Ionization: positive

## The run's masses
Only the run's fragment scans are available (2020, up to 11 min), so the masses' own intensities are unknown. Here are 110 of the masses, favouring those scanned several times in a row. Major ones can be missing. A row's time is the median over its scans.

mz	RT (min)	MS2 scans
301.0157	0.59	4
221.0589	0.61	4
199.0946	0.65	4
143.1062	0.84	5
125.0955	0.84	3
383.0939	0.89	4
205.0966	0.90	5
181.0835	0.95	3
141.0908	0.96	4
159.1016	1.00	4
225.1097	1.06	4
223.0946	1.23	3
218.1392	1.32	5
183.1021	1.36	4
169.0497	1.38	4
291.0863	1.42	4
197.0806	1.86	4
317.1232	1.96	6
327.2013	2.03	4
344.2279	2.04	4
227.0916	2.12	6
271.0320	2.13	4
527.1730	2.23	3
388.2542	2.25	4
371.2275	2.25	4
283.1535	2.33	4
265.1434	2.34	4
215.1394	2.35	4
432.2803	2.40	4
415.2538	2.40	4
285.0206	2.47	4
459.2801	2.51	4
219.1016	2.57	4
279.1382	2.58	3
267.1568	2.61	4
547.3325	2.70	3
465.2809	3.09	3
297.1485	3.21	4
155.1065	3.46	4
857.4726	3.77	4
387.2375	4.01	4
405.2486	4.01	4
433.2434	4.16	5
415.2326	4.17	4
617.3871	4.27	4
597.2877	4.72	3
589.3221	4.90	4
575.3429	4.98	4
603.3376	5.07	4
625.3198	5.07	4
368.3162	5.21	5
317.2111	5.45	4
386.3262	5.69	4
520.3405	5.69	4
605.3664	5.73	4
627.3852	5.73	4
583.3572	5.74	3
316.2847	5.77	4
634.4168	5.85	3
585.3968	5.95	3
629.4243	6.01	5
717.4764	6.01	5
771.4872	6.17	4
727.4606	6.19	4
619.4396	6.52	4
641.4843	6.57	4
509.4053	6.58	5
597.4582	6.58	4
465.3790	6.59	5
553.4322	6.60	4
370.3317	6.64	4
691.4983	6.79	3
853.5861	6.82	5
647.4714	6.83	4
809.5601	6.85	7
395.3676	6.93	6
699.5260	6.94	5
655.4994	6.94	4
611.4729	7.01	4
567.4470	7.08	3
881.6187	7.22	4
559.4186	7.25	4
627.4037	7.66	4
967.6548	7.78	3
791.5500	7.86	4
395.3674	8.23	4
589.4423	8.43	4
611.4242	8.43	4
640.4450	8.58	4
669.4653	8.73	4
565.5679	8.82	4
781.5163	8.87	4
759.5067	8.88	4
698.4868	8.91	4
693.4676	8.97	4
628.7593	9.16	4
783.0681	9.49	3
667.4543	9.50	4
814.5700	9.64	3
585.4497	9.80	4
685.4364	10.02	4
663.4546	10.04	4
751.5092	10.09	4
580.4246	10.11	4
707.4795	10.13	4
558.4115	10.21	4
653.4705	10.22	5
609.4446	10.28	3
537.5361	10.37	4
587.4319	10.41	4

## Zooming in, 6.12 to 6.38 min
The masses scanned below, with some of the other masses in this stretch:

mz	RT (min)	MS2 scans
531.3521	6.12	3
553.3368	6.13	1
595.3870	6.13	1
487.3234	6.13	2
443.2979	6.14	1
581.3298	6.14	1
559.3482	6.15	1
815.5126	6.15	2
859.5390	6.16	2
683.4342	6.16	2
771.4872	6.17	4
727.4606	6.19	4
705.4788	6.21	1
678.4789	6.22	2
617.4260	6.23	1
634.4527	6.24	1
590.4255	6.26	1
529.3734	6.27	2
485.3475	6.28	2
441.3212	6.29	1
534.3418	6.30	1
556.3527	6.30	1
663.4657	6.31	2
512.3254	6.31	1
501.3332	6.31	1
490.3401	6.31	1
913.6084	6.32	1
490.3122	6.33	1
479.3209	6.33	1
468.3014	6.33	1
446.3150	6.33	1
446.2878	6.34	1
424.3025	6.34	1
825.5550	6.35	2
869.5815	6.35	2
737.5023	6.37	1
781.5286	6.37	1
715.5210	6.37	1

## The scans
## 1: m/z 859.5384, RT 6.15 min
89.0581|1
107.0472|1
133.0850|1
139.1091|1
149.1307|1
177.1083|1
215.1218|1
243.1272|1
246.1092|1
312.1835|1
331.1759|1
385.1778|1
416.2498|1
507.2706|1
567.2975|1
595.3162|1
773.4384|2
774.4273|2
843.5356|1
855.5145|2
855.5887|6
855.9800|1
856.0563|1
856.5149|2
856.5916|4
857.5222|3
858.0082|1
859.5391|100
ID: Tentative composition C43H80NaO15+. This scan alone may not settle the call.

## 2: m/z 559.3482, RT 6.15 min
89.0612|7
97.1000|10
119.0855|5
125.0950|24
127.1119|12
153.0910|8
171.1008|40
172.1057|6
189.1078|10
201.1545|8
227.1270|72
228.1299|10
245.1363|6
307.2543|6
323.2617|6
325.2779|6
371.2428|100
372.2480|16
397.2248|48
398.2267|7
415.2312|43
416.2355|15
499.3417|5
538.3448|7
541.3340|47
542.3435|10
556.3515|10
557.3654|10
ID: Tentative composition C29H51O10+.
Assigned peaks:
542.3435 = C29H50O9+•
541.3340 = C29H49O9+
415.2312 = C21H35O8+
371.2428 = C20H35O6+
227.1270 = C12H19O4+
171.1008 = C9H15O3+
153.0910 = C9H13O2+
127.1119 = C8H15O+
125.0950 = C8H13O+
119.0855 = C9H11+

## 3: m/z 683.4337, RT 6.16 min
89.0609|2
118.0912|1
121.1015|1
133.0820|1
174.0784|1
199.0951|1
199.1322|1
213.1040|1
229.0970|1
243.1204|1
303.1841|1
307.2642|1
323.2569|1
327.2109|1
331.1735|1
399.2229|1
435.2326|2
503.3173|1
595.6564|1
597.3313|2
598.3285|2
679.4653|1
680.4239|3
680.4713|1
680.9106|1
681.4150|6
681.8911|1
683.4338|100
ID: Tentative composition C37H63O11+. This scan alone may not settle the call.

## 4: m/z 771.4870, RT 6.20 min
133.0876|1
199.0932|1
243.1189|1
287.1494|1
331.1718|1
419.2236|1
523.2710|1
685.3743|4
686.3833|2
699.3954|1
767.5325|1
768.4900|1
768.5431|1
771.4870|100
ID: Tentative composition C41H71O13+. This scan alone may not settle the call.

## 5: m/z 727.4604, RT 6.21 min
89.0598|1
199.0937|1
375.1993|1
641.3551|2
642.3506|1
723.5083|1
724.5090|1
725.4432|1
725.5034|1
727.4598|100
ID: Tentative composition C39H67O12+. This scan alone may not settle the call.

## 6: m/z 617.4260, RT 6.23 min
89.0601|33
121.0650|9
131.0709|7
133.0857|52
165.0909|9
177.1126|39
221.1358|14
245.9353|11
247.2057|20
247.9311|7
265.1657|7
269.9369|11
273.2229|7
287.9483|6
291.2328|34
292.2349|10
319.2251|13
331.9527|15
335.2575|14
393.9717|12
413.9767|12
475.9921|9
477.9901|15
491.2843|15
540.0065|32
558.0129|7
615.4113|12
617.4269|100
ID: Nonoxynol-9, CCCCCCCCCc1ccc(OCCOCCOCCOCCOCCOCCOCCOCCOCCO)cc1 or a close isomer (C33H60O10, [M+H]+).

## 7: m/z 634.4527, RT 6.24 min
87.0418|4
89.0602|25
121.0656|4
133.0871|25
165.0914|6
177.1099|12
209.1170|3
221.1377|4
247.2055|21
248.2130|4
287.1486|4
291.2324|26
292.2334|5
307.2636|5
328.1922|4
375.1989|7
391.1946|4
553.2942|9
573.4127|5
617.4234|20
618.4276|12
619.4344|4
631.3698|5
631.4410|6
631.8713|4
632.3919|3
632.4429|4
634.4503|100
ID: Comes out with scan 6, and together they fit one molecule, C33H60O10, as [M+H]+ there and [M+NH4]+ here. The ion is then C33H64NO10+.

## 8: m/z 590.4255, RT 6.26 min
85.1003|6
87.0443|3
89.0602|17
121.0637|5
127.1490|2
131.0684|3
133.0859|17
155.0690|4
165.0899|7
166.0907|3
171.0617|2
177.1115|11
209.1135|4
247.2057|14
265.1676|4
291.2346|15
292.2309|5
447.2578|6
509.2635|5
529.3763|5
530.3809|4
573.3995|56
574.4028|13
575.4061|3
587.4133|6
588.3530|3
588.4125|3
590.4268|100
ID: Likely formula C31H56O9 ([M+NH4]+, ion C31H60NO9+). Estimated probability 0.77.
Structure candidates for C31H56O9 [M+NH4]+, most likely first:
CCCCCCC(C)(C)c1ccc(OCCOCCOCCOCCOCCOCCOCCOCCO)cc1: 0.19
CCCCCCCCCc1ccc(OCCOCCOCCOCCOCCOCCOCCOCCO)cc1: 0.18
other: 0.63
Assigned peaks:
590.4268 = C31H60NO9+ (precursor)
573.3995 = C31H57O9+
447.2578 = C22H39O9+
247.2057 = C17H27O+
165.0899 = C10H13O2+
127.1490 = C9H19+
121.0637 = C8H9O+
87.0443 = C4H7O2+
85.1003 = C6H13+

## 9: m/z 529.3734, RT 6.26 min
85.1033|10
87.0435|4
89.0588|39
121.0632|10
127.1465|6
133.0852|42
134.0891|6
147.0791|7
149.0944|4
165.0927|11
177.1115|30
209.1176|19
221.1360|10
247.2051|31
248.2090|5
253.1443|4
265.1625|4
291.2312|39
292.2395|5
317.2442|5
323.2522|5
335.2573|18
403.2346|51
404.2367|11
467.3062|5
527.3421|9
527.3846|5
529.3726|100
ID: The ion is C29H53O8+. This ion alone may not settle the call. Estimated probability 0.96.
Assigned peaks:
529.3726 = C29H53O8+ (precursor)
335.2573 = C21H35O3+
291.2312 = C19H31O2+
253.1443 = C14H21O4+
247.2051 = C17H27O+
209.1176 = C12H17O3+
87.0435 = C4H7O2+

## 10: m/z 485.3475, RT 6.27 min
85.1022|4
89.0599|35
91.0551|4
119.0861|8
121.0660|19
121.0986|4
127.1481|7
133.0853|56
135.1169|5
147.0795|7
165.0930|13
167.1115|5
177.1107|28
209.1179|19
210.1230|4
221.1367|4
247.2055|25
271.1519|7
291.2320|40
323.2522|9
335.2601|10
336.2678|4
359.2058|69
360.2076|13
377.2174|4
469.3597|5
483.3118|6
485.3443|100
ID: Likely formula C27H48O7 ([M+H]+, ion C27H49O7+). Estimated probability 0.92. Class: Benzene and substituted derivatives.
Structure candidates for C27H48O7 [M+H]+, most likely first:
CCCCCCC(C)(C)c1ccc(OCCOCCOCCOCCOCCOCCO)cc1: 0.26
CCCCCCCCCc1ccc(OCCOCCOCCOCCOCCOCCO)cc1: 0.05
other: 0.69
Assigned peaks:
485.3443 = C27H49O7+ (precursor)
359.2058 = C18H31O7+
291.2320 = C19H31O2+
247.2055 = C17H27O+
209.1179 = C12H17O3+
147.0795 = C10H11O+
135.1169 = C10H15+
127.1481 = C9H19+
119.0861 = C9H11+
91.0551 = C7H7+

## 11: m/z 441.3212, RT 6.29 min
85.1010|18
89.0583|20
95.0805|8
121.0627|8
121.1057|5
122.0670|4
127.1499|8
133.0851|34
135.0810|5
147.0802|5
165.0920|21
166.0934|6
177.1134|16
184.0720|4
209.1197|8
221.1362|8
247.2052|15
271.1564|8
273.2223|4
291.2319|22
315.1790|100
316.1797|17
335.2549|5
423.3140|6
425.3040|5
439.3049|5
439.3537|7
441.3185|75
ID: Tentative composition C25H45O6+. This scan alone may not settle the call. Estimated probability 0.72.
Structure candidates for C25H44O6 [M+H]+, most likely first:
CCCCCCCCCc1ccc(OCCOCCOCCOCCOCCO)cc1: 0.25
CCCCCCCCCOCCOCCOCCOCCOCCOc1ccccc1: 0.05
CCCCCCCCCc1ccccc1OCCOCCOCCOCCOCCO: 0.04
other: 0.66
Assigned peaks:
441.3185 = C25H45O6+ (precursor)
315.1790 = C16H27O6+
291.2319 = C19H31O2+
247.2052 = C17H27O+
147.0802 = C10H11O+
135.0810 = C9H11O+
85.1010 = C6H13+

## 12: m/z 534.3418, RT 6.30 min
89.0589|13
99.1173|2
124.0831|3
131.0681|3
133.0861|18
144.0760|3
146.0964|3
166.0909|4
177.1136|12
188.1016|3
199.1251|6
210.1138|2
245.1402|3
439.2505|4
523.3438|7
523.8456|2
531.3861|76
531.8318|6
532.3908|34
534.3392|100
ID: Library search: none. No formula scored well. Low-mass fragments fit 133.0861 C6H13O3+, 89.0589 C4H9O2+.

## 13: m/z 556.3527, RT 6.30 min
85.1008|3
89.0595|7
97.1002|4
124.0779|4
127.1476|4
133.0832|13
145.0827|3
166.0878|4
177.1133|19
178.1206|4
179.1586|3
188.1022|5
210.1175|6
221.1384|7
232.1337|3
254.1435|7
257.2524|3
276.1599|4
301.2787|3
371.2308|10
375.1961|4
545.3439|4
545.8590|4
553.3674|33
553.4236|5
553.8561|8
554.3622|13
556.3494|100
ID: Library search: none. No formula scored well. Low-mass fragments fit 127.1476 C9H19+, 89.0595 C4H9O2+, 85.1008 C6H13+.

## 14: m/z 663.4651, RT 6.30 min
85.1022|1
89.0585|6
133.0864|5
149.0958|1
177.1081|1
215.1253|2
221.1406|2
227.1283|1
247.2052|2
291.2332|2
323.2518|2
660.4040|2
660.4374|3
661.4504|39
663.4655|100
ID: Tentative composition C33H68NaO11+. This ion alone may not settle the call.

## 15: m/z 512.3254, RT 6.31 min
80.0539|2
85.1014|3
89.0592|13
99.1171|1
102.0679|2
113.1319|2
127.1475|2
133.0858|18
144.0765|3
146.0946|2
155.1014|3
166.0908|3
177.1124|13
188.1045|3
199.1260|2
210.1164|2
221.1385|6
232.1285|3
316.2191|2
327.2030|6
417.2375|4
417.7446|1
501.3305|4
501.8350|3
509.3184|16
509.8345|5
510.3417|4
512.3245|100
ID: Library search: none. No formula scored well. Low-mass fragments fit 144.0765 C5H10N3O2+, 133.0858 C6H13O3+, 127.1475 C9H19+, 113.1319 C8H17+, 99.1171 C7H15+, 89.0592 C4H9O2+, 85.1014 C6H13+.

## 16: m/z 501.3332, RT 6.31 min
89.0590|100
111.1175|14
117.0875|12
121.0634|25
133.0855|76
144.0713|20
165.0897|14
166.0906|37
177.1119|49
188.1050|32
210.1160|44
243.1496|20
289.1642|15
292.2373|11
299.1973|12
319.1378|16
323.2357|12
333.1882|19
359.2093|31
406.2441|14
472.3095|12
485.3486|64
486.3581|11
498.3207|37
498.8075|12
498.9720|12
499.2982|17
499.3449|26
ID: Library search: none. No formula scored well. Low-mass fragments fit 111.1175 C8H15+, 89.0590 C4H9O2+.

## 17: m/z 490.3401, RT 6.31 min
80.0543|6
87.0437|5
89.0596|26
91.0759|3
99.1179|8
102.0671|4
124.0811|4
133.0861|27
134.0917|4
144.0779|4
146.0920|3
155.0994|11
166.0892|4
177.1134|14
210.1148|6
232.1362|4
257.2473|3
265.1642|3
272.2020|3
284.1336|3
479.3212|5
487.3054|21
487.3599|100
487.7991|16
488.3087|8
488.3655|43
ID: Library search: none. No formula scored well. Low-mass fragments fit 133.0861 C6H13O3+, 89.0596 C4H9O2+.

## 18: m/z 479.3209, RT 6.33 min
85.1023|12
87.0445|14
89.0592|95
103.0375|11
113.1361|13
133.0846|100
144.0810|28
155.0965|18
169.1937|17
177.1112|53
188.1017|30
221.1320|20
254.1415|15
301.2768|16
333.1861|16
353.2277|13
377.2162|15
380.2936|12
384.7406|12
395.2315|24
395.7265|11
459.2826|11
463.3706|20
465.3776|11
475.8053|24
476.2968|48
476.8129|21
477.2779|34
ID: Tentative composition C24H47O9+.

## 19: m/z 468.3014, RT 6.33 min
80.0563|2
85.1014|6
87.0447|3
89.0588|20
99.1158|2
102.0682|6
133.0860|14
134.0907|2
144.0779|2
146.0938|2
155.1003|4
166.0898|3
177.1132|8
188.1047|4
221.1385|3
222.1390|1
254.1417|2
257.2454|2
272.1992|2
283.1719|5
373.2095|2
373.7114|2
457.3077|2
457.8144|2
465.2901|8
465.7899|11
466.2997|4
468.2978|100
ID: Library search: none. No formula scored well. Low-mass fragments fit 133.0860 C6H13O3+, 87.0447 C4H7O2+, 85.1014 C6H13+.

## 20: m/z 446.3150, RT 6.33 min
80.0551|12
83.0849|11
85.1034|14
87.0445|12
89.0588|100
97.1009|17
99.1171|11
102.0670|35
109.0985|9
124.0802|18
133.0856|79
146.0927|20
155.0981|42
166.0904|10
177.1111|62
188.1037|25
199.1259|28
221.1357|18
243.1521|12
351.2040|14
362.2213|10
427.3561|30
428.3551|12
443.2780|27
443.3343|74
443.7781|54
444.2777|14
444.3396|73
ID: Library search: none. No formula scored well. Low-mass fragments fit 133.0856 C6H13O3+, 99.1171 C7H15+, 97.1009 C7H13+, 87.0445 C4H7O2+, 83.0849 C6H11+.

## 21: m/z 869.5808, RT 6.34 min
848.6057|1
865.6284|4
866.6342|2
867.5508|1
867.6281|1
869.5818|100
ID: Tentative composition C42H86NaO16+. This ion alone may not settle the call.

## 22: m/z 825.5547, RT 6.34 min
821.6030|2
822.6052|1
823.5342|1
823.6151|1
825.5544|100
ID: Tentative composition C40H82NaO15+. This ion alone may not settle the call.

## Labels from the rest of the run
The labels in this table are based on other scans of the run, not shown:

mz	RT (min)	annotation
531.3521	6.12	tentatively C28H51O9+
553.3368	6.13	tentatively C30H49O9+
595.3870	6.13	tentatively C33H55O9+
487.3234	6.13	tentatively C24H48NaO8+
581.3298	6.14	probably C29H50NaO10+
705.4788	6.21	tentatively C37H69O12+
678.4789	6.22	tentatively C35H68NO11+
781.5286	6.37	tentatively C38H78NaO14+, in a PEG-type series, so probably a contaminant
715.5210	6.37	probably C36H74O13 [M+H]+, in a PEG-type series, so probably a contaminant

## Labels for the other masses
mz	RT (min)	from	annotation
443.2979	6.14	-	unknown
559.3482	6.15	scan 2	tentatively C29H51O10+
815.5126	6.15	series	likely a PEG-type polymer or detergent, one of a series with steps of C2H4O
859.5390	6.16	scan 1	tentatively C43H80NaO15+, in a PEG-type series, so probably a contaminant
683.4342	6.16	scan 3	tentatively C37H63O11+, in a PEG-type series, so probably a contaminant
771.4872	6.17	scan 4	tentatively C41H71O13+, in a PEG-type series, so probably a contaminant
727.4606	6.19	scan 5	tentatively C39H67O12+, in a PEG-type series, so probably a contaminant
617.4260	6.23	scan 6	likely Nonoxynol-9 or an isomer, C33H60O10 [M+H]+, usually a lab contaminant
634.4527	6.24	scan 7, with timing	probably [M+NH4]+ of the molecule that gives 617.4260 (likely Nonoxynol-9 or an isomer), usually a lab contaminant
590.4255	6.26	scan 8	probably C31H56O9 [M+NH4]+
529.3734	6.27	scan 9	probably C29H53O8+
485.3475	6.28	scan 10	probably C27H48O7 [M+H]+
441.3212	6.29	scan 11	tentatively C25H45O6+
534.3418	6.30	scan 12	unknown
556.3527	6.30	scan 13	unknown
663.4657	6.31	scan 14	tentatively C33H68NaO11+
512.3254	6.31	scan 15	unknown
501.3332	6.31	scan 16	unknown
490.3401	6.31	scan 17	unknown
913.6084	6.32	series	likely a PEG-type polymer or detergent, one of a series with steps of C2H4O
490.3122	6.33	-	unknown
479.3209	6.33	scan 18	tentatively C24H47O9+
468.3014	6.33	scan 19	unknown
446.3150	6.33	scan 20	unknown
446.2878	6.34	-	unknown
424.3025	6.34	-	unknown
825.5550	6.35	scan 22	tentatively C40H82NaO15+, in a PEG-type series, so probably a contaminant
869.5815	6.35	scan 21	tentatively C42H86NaO16+, in a PEG-type series, so probably a contaminant
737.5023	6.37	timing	probably [M+Na]+ of the molecule that gives 715.5210 (C36H74O13), in a PEG-type series, so probably a contaminant

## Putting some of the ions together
- At 6.23 min, 2 masses probably come from one molecule, likely Nonoxynol-9 or an isomer (C33H60O10), usually a lab contaminant: 617.4260 [M+H]+ and 634.4527 [M+NH4]+.
- At 6.37 min, 2 masses probably come from one molecule, C36H74O13, in a PEG-type series, so probably a contaminant: 715.5210 [M+H]+ and 737.5023 [M+Na]+.